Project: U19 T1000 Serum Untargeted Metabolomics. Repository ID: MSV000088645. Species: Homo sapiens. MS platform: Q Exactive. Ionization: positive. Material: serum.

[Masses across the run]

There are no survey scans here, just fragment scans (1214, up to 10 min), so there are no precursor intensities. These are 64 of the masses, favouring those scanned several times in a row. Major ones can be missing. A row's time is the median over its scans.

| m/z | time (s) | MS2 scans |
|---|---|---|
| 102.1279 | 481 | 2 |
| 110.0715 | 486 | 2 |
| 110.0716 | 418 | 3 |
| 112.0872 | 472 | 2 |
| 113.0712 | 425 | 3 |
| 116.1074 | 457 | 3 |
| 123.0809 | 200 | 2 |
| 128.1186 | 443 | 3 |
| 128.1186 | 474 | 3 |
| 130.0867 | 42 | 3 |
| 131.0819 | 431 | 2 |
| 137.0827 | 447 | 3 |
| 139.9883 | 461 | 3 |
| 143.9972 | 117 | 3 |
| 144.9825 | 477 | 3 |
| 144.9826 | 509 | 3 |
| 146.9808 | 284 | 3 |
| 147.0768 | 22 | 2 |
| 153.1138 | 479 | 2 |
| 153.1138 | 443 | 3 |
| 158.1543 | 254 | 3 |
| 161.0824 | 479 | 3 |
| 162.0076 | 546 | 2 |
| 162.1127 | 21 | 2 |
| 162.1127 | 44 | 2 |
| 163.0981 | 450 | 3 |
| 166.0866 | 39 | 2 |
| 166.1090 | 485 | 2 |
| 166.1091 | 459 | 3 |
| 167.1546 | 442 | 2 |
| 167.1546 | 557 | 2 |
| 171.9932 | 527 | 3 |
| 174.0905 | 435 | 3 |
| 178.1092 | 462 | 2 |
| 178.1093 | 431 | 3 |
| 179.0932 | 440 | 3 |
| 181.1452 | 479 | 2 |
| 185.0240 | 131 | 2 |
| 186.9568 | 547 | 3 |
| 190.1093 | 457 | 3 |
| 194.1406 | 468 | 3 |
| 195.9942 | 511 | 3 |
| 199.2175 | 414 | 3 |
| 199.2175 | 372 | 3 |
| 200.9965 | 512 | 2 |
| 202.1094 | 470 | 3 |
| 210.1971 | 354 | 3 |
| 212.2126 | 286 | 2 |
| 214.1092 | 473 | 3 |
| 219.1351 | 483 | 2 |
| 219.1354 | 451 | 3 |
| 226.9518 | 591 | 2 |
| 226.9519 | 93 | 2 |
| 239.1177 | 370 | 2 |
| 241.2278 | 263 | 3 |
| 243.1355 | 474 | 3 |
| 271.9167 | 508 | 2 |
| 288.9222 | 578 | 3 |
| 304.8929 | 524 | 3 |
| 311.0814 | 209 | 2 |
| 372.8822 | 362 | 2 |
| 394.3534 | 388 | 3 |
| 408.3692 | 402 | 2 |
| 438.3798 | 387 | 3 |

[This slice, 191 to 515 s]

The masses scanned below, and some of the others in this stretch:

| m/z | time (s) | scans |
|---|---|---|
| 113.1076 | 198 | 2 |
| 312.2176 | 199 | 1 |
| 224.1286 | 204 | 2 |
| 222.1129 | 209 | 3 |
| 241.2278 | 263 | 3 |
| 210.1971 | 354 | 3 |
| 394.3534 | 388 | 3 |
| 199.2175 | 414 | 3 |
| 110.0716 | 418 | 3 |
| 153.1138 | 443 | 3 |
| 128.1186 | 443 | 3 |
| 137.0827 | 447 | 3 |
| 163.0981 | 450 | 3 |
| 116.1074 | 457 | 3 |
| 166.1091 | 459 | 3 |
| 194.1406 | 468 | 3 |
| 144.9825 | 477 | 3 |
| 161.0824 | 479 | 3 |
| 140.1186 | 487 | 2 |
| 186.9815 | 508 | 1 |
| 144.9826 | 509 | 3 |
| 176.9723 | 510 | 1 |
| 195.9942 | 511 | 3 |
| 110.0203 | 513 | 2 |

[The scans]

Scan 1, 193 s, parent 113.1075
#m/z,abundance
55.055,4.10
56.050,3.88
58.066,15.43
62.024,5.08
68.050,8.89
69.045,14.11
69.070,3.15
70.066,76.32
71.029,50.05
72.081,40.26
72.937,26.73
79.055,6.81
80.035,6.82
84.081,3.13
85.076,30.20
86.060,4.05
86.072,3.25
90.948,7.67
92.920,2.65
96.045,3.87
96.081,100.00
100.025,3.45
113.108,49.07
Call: Ion formula C6H13N2+; adduct and structure open.
Peak formulas, by exact mass:
- 55.055 C4H7+ (C2H6N2 lost)
- 58.066 C3H8N+ (C3H5N lost)
- 68.050 C4H6N+ (C2H7N lost)
- 69.045 C3H5N2+ (C3H8 lost)
- 70.066 C4H8N+ (C2H5N lost)
- 72.081 C4H10N+ (C2H3N lost)
- 85.076 C4H9N2+ (C2H4 lost)
- 96.081 C6H10N+ (NH3 lost)
- 113.108 C6H13N2+ (precursor)

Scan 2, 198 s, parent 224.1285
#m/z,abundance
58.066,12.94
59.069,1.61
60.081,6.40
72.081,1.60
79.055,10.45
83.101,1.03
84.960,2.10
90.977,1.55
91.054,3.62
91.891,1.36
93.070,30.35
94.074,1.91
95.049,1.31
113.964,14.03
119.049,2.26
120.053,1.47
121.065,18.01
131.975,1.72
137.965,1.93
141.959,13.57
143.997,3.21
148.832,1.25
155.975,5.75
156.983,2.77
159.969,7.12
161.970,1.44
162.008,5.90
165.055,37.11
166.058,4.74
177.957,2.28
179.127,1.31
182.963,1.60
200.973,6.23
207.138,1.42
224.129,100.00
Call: Ion formula C12H18NO3+; adduct and structure open.
Peak formulas, by exact mass:
- 58.066 C3H8N+
- 60.081 C3H10N+
- 72.081 C4H10N+
- 79.055 C6H7+
- 91.054 C7H7+
- 93.070 C7H9+
- 119.049 C8H7O+
- 121.065 C8H9O+
- 165.055 C9H9O3+ (C3H9N lost)
- 224.129 C12H18NO3+ (precursor)

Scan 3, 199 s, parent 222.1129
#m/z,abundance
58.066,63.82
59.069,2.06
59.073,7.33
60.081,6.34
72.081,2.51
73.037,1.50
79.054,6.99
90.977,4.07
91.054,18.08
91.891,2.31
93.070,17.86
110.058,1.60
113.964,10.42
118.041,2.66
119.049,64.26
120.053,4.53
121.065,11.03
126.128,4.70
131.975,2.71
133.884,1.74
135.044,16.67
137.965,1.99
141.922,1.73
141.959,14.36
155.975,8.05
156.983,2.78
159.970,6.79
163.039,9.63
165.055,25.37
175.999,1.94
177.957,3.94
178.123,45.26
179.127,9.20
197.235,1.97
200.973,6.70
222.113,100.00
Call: Ion formula C12H16NO3+; adduct and structure open.
Peak formulas, by exact mass:
- 58.066 C3H8N+
- 60.081 C3H10N+
- 79.054 C6H7+
- 91.054 C7H7+
- 93.070 C7H9+
- 119.049 C8H7O+
- 121.065 C8H9O+
- 135.044 C8H7O2+ (C4H9NO lost)
- 163.039 C9H7O3+ (C3H9N lost)
- 165.055 C9H9O3+ (C3H7N lost)
- 178.123 C11H16NO+ (CO2 lost)
- 222.113 C12H16NO3+ (precursor)

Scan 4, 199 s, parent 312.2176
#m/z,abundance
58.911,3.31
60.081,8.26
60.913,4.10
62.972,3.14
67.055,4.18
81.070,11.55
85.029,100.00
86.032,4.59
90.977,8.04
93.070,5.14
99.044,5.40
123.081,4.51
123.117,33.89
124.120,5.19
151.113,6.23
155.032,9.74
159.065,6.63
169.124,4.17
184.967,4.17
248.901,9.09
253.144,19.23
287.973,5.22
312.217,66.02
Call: Fragments are those of a acylcarnitine. Mass fits CAR 10:2, C17H29NO4, as [M+H]+.
Peak formulas, by exact mass:
- 60.081 C3H10N+
- 67.055 C5H7+
- 81.070 C6H9+
- 85.029 C4H5O2+
- 93.070 C7H9+
- 99.044 C5H7O2+
- 123.081 C8H11O+
- 123.117 C9H15+
- 151.113 C10H15O+
- 159.065 C7H11O4+
- 169.124 C10H17O2+
- 253.144 C14H21O4+ (C3H9N lost)
- 312.217 C17H30NO4+ (precursor)

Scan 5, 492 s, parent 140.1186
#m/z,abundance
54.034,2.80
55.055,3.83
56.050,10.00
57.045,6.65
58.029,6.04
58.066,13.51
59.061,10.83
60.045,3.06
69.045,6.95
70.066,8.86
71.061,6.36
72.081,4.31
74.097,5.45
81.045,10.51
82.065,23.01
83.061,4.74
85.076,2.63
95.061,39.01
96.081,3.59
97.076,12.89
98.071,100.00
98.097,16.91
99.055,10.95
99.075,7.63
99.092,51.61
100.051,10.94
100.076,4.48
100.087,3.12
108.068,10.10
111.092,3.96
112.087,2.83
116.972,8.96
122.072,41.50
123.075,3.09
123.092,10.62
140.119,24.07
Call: Ion formula C7H14N3+; adduct and structure open.
Peak formulas, by exact mass:
- 56.050 C3H6N+ (C4H8N2 lost)
- 57.045 C2H5N2+ (C5H9N lost)
- 58.066 C3H8N+ (C4H6N2 lost)
- 59.061 C2H7N2+ (C5H7N lost)
- 69.045 C3H5N2+ (C4H9N lost)
- 70.066 C4H8N+ (C3H6N2 lost)
- 71.061 C3H7N2+ (C4H7N lost)
- 72.081 C4H10N+ (C3H4N2 lost)
- 74.097 C4H12N+ (C3H2N2 lost)
- 81.045 C4H5N2+ (C3H9N lost)
- 82.065 C5H8N+ (C2H6N2 lost)
- 83.061 C4H7N2+ (C3H7N lost)
- 95.061 C5H7N2+ (C2H7N lost)
- 97.076 C5H9N2+ (C2H5N lost)
- 98.071 C4H8N3+ (C3H6 lost)
- 98.097 C6H12N+ (CH2N2 lost)
- 99.092 C5H11N2+ (C2H3N lost)
- 108.068 C6H8N2+•
- 123.092 C7H11N2+ (NH3 lost)
- 140.119 C7H14N3+ (precursor)

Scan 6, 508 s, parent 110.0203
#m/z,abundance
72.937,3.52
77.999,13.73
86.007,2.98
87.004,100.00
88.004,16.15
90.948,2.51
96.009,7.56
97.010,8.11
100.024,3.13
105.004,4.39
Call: Likely inorganic or metal-containing ion.

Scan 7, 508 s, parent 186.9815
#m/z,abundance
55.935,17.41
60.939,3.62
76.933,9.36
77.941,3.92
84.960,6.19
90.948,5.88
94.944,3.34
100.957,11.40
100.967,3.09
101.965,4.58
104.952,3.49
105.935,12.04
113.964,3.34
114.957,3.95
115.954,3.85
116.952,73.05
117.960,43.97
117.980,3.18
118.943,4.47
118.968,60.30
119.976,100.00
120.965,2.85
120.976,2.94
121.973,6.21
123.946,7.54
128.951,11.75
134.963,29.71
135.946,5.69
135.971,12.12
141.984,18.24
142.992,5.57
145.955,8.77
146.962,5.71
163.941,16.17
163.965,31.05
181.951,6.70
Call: Likely inorganic or metal-containing ion.

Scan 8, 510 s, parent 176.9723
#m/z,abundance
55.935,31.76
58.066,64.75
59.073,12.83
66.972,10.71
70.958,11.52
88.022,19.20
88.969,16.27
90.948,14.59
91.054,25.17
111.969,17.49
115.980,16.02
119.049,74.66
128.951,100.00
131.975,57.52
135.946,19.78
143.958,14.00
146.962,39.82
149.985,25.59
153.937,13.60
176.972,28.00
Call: Likely inorganic or metal-containing ion.

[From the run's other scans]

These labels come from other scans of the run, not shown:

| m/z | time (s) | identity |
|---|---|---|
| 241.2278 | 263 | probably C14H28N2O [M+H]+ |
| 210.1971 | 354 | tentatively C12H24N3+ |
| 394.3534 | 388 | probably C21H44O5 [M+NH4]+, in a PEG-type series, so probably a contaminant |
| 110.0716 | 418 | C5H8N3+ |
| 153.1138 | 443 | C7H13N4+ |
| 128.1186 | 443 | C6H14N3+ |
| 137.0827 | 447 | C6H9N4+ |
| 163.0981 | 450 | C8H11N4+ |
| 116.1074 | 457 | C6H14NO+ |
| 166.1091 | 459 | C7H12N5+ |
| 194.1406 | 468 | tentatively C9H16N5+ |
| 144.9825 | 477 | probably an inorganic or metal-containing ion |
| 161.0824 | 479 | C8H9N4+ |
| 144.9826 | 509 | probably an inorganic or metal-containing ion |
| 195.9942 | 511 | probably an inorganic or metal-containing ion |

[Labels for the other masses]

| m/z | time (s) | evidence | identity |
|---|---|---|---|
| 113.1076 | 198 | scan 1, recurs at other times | C6H13N2+ (perhaps background, or a peak's tail) |
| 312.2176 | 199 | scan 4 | CAR 10:2, C17H29NO4 [M+H]+ |
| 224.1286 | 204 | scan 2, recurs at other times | C12H18NO3+ (perhaps background, or a peak's tail) |
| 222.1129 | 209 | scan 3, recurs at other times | C12H16NO3+ (perhaps background, or a peak's tail) |
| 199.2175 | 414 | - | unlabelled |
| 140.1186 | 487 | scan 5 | C7H14N3+ |
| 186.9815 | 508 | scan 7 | probably an inorganic or metal-containing ion |
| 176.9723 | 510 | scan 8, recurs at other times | probably an inorganic or metal-containing ion (perhaps background, or a peak's tail) |
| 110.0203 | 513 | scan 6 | probably an inorganic or metal-containing ion |